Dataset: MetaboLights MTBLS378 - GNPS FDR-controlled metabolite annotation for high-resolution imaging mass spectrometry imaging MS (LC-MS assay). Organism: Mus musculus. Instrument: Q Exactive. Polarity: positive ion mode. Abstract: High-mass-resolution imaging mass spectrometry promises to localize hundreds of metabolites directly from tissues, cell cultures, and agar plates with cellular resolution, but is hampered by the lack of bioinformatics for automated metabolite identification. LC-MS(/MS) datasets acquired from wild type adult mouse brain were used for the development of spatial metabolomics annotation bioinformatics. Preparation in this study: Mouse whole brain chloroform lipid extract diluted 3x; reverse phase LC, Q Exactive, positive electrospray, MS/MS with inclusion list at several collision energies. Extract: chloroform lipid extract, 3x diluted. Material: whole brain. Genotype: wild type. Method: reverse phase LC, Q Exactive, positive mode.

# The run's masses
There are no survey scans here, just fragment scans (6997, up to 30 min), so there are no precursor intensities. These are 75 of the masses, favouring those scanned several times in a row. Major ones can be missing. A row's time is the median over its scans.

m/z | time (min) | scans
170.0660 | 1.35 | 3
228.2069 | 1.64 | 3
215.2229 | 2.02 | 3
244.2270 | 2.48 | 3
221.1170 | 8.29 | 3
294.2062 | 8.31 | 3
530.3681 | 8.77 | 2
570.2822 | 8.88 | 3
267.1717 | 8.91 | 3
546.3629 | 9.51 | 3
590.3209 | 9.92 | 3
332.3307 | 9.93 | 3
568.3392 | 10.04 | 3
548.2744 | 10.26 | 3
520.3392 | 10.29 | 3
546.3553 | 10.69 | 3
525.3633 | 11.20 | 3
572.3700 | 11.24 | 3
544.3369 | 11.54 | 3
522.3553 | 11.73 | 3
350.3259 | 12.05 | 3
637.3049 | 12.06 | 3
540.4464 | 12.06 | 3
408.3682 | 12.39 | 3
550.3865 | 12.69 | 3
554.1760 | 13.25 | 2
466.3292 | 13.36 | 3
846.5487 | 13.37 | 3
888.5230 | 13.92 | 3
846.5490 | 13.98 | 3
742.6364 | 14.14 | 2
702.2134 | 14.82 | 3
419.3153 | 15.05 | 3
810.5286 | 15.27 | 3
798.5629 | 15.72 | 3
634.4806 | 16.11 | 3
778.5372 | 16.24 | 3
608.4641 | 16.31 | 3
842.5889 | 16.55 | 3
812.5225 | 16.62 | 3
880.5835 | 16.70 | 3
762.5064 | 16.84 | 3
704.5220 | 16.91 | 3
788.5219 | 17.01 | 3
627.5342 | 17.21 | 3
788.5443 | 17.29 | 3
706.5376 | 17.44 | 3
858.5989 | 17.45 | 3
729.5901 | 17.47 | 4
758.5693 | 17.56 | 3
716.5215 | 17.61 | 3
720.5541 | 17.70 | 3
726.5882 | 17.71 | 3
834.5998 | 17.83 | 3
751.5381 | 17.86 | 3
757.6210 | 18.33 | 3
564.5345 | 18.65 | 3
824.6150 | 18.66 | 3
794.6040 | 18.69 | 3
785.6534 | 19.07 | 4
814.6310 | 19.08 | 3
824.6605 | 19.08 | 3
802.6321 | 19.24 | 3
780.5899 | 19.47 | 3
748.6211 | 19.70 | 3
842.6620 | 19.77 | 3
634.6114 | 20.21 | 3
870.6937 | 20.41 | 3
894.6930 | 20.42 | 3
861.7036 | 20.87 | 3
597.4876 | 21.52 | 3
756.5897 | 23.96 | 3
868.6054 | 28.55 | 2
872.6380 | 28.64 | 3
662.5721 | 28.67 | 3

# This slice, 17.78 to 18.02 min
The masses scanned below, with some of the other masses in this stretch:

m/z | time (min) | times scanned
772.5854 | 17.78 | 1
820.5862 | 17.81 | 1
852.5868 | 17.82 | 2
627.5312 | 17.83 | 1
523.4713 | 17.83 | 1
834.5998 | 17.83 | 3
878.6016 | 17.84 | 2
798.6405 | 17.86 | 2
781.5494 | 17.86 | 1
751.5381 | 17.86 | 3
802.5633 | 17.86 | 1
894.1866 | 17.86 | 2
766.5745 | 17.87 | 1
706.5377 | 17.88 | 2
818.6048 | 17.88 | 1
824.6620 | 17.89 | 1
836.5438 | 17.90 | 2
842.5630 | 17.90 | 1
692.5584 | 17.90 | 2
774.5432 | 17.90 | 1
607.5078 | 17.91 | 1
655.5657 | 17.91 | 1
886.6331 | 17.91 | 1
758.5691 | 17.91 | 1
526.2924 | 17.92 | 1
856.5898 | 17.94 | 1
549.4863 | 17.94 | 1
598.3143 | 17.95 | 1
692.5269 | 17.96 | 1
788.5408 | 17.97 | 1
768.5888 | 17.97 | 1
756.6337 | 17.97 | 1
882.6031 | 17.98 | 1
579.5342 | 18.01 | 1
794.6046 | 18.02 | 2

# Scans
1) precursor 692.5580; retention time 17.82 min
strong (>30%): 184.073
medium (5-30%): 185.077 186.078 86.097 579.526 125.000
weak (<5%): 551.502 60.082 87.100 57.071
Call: Lipid: PC O-30:0 (C38H78NO7P, [M+H]+).
Fragment ions: 86.097 = C5H12N+; 125.000 = C2H6O4P+

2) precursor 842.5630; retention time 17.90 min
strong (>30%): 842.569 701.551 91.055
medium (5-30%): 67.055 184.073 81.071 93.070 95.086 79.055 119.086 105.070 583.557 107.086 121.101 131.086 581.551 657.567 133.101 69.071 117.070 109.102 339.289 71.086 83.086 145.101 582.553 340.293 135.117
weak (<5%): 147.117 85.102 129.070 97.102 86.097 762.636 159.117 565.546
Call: Tentative composition C47H82NNaO8P+. Another ion of the same compound would help confirm this. Estimated probability 0.53.
Fragment ions: 67.055 = C5H7+; 69.071 = C5H9+; 71.086 = C5H11+; 79.055 = C6H7+; 81.071 = C6H9+; 83.086 = C6H11+; 85.102 = C6H13+; 86.097 = C5H12N+; 91.055 = C7H7+; 93.070 = C7H9+; 95.086 = C7H11+; 97.102 = C7H13+; 105.070 = C8H9+; 107.086 = C8H11+; 109.102 = C8H13+; 117.070 = C9H9+; 119.086 = C9H11+; 121.101 = C9H13+; 129.070 = C10H9+; 131.086 = C10H11+; 133.101 = C10H13+; 135.117 = C10H15+; 145.101 = C11H13+; 147.117 = C11H15+; 159.117 = C12H15+; 339.289 = C19H40NaO3+; 581.551 = C37H73O4+; 701.551 = C45H74NaO4+; 842.569 = precursor

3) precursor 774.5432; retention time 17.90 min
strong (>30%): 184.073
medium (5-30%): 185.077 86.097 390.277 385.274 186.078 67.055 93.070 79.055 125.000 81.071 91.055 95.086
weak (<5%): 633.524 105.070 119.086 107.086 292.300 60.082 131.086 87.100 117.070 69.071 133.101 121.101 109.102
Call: Ion formula C45H77NO7P+; adduct and structure open. Estimated probability 0.99. Class: Glycerophospholipids.
Fragment ions: 67.055 = C5H7+; 79.055 = C6H7+; 81.071 = C6H9+; 86.097 = C5H12N+; 91.055 = C7H7+; 93.070 = C7H9+; 95.086 = C7H11+; 105.070 = C8H9+; 125.000 = C2H6O4P+; 390.277 = C24H38O4+•

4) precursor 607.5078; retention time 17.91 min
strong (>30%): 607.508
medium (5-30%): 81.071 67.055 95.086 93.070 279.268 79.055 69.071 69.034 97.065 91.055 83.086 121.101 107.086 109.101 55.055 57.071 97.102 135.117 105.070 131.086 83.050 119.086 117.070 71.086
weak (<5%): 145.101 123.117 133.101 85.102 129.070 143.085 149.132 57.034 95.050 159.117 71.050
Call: Tentative composition C41H67O3+.
Fragment ions: 55.055 = C4H7+; 57.034 = C3H5O+; 57.071 = C4H9+; 67.055 = C5H7+; 69.034 = C4H5O+; 69.071 = C5H9+; 71.050 = C4H7O+; 71.086 = C5H11+; 79.055 = C6H7+; 81.071 = C6H9+; 83.050 = C5H7O+; 83.086 = C6H11+; 85.102 = C6H13+; 91.055 = C7H7+; 93.070 = C7H9+; 95.050 = C6H7O+; 95.086 = C7H11+; 97.065 = C6H9O+; 97.102 = C7H13+; 105.070 = C8H9+; 107.086 = C8H11+; 109.101 = C8H13+; 117.070 = C9H9+; 119.086 = C9H11+; 121.101 = C9H13+; 123.117 = C9H15+; 129.070 = C10H9+; 131.086 = C10H11+; 133.101 = C10H13+; 135.117 = C10H15+; 143.085 = C11H11+; 145.101 = C11H13+; 149.132 = C11H17+; 159.117 = C12H15+; 607.508 = precursor

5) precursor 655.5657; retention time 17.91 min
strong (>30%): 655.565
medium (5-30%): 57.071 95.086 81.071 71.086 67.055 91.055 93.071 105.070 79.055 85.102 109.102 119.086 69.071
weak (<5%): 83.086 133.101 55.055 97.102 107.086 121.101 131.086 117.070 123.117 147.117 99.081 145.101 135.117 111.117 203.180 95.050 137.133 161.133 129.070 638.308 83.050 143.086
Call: Tentative composition C43H75O4+.
Fragment ions: 55.055 = C4H7+; 57.071 = C4H9+; 67.055 = C5H7+; 69.071 = C5H9+; 71.086 = C5H11+; 79.055 = C6H7+; 81.071 = C6H9+; 83.050 = C5H7O+; 83.086 = C6H11+; 85.102 = C6H13+; 91.055 = C7H7+; 93.071 = C7H9+; 95.050 = C6H7O+; 95.086 = C7H11+; 97.102 = C7H13+; 99.081 = C6H11O+; 105.070 = C8H9+; 107.086 = C8H11+; 109.102 = C8H13+; 111.117 = C8H15+; 117.070 = C9H9+; 119.086 = C9H11+; 121.101 = C9H13+; 123.117 = C9H15+; 129.070 = C10H9+; 131.086 = C10H11+; 133.101 = C10H13+; 135.117 = C10H15+; 137.133 = C10H17+; 143.086 = C11H11+; 145.101 = C11H13+; 147.117 = C11H15+; 161.133 = C12H17+; 203.180 = C15H23+; 655.565 = precursor

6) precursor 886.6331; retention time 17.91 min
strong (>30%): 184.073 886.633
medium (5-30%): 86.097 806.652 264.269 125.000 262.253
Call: PC 44:8, C52H88NO8P, [M+H]+; phosphatidylcholine by its class-specific fragments.
Fragment ions: 86.097 = C5H12N+; 125.000 = C2H6O4P+; 262.253 = C18H32N+; 264.269 = C18H34N+; 886.633 = precursor

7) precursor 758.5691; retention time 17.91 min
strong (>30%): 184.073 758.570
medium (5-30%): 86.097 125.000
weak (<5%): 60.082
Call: phosphatidylcholine; PC 34:2; C42H80NO8P; [M+H]+.
Fragment ions: 86.097 = C5H12N+; 125.000 = C2H6O4P+; 758.570 = precursor

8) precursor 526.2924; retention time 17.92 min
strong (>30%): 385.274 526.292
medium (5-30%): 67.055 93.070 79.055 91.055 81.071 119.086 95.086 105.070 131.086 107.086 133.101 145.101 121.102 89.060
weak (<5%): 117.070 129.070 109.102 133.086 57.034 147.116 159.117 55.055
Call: Lipid: LPE 22:6 (C27H44NO7P, [M+H]+).
Fragment ions: 67.055 = C5H7+; 79.055 = C6H7+; 81.071 = C6H9+; 91.055 = C7H7+; 93.070 = C7H9+; 95.086 = C7H11+; 105.070 = C8H9+; 107.086 = C8H11+; 117.070 = C9H9+; 119.086 = C9H11+; 121.102 = C9H13+; 131.086 = C10H11+; 133.101 = C10H13+; 145.101 = C11H13+; 526.292 = precursor

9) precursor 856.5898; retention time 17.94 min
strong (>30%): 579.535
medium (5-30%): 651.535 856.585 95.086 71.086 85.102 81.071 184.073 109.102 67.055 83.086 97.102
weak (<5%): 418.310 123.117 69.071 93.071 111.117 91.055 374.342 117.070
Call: Fragments are those of a phosphatidylinositol. Mass fits PI 34:0, C43H83O13P, as [M+NH4]+.
Fragment ions: 67.055 = C5H7+; 71.086 = C5H11+; 81.071 = C6H9+; 83.086 = C6H11+; 85.102 = C6H13+; 95.086 = C7H11+; 97.102 = C7H13+; 109.102 = C8H13+; 579.535 = C37H71O4+; 651.535 = C36H76O7P+; 856.585 = precursor

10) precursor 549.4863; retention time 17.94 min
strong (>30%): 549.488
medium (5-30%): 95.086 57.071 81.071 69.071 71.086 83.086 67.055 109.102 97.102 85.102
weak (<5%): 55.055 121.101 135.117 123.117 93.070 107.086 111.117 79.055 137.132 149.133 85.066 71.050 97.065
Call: Ion C35H65O4+, likely [M+H-H2O]+ of C35H66O5; structure open. Estimated probability 0.97. Class: Glycerolipids.
Fragment ions: 55.055 = C4H7+; 57.071 = C4H9+; 67.055 = C5H7+; 69.071 = C5H9+; 71.086 = C5H11+; 79.055 = C6H7+; 81.071 = C6H9+; 83.086 = C6H11+; 85.066 = C5H9O+; 85.102 = C6H13+; 93.070 = C7H9+; 95.086 = C7H11+; 97.102 = C7H13+; 107.086 = C8H11+; 109.102 = C8H13+; 111.117 = C8H15+; 121.101 = C9H13+; 123.117 = C9H15+; 135.117 = C10H15+; 137.132 = C10H17+; 149.133 = C11H17+; 549.488 = precursor

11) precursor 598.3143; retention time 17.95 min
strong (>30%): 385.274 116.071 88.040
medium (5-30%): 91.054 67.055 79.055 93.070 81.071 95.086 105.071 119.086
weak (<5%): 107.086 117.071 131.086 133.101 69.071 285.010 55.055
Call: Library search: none. Candidate ion formulas, none certain: C30H49NO9P+, score 0.48. Low-mass fragments fit 119.086 C9H11+, 116.071 C5H10NO2+, 105.071 C8H9+, 95.086 C7H11+, 93.070 C7H9+, 91.054 C7H7+, 88.040 C3H6NO2+, 81.071 C6H9+, 79.055 C6H7+, 67.055 C5H7+.

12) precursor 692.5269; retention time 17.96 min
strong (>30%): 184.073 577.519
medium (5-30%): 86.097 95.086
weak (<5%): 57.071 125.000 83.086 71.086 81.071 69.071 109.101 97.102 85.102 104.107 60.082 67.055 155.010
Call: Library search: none. Formula: undetermined. Low-mass fragments fit 95.086 C7H11+, 86.097 C5H12N+.

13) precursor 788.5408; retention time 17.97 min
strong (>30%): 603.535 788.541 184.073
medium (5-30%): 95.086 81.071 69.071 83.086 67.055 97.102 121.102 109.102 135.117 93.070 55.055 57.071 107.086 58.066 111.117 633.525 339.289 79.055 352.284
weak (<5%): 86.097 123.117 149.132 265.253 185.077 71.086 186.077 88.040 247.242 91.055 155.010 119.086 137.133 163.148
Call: Fragments are those of a phosphatidylserine. Mass fits PS 36:2, C42H78NO10P, as [M+H]+.
Fragment ions: 55.055 = C4H7+; 57.071 = C4H9+; 58.066 = C3H8N+; 67.055 = C5H7+; 69.071 = C5H9+; 79.055 = C6H7+; 81.071 = C6H9+; 83.086 = C6H11+; 93.070 = C7H9+; 95.086 = C7H11+; 97.102 = C7H13+; 107.086 = C8H11+; 109.102 = C8H13+; 111.117 = C8H15+; 121.102 = C9H13+; 123.117 = C9H15+; 135.117 = C10H15+; 149.132 = C11H17+; 339.289 = C21H39O3+; 603.535 = C39H71O4+; 633.525 = C36H74O6P+; 788.541 = precursor

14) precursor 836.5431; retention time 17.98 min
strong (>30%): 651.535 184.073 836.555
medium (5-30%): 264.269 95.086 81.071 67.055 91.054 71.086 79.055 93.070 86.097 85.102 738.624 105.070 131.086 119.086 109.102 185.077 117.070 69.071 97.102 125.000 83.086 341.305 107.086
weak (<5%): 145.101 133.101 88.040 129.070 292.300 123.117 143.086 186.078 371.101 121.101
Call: [M+H]+ of PS 40:6, C46H78NO10P (rule-based lipid annotation).
Fragment ions: 67.055 = C5H7+; 69.071 = C5H9+; 71.086 = C5H11+; 79.055 = C6H7+; 81.071 = C6H9+; 83.086 = C6H11+; 85.102 = C6H13+; 88.040 = C3H6NO2+; 91.054 = C7H7+; 93.070 = C7H9+; 95.086 = C7H11+; 97.102 = C7H13+; 105.070 = C8H9+; 107.086 = C8H11+; 109.102 = C8H13+; 117.070 = C9H9+; 119.086 = C9H11+; 131.086 = C10H11+; 133.101 = C10H13+; 145.101 = C11H13+; 264.269 = C18H34N+; 341.305 = C21H41O3+; 836.555 = precursor

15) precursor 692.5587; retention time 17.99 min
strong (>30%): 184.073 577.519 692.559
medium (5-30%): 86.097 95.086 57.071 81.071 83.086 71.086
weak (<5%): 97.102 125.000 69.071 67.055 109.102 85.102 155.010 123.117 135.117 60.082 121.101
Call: [M+H]+ of PC O-30:0, C38H78NO7P (rule-based lipid annotation).
Fragment ions: 57.071 = C4H9+; 71.086 = C5H11+; 81.071 = C6H9+; 83.086 = C6H11+; 86.097 = C5H12N+; 95.086 = C7H11+; 97.102 = C7H13+; 577.519 = C37H69O4+; 692.559 = precursor

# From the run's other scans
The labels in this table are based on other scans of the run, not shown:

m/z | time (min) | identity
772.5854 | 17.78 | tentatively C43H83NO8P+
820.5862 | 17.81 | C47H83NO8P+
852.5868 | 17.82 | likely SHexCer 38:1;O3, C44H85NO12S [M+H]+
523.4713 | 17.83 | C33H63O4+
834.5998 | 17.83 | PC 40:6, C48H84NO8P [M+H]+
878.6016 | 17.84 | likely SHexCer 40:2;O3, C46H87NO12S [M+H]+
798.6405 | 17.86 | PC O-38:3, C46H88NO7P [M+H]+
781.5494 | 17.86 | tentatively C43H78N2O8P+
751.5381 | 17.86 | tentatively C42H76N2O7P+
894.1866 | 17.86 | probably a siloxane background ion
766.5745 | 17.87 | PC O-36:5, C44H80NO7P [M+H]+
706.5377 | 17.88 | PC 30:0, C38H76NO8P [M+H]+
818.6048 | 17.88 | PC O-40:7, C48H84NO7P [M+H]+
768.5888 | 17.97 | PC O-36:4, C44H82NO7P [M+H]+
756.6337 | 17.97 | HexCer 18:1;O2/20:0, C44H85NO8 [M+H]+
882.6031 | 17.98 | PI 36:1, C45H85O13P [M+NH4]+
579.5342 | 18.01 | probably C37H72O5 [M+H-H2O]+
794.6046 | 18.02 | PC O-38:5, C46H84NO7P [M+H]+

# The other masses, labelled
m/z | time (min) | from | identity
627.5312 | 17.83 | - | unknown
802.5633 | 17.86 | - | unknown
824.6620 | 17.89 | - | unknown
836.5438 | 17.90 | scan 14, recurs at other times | PS 40:6, C46H78NO10P [M+H]+ (perhaps background, or a peak's tail)
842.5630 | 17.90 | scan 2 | tentatively C47H82NNaO8P+
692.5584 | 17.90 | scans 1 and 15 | PC O-30:0, C38H78NO7P [M+H]+
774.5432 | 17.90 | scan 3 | C45H77NO7P+
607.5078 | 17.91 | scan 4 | tentatively C41H67O3+
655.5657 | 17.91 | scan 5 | tentatively C43H75O4+
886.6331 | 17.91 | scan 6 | PC 44:8, C52H88NO8P [M+H]+
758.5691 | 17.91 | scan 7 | PC 34:2, C42H80NO8P [M+H]+
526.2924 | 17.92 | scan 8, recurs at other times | LPE 22:6, C27H44NO7P [M+H]+ (perhaps background, or a peak's tail)
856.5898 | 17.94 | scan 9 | PI 34:0, C43H83O13P [M+NH4]+
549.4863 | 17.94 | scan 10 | probably C35H66O5 [M+H-H2O]+
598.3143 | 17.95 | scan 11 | unknown
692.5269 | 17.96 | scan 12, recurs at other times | unknown (perhaps background, or a peak's tail)
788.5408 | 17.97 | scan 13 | PS 36:2, C42H78NO10P [M+H]+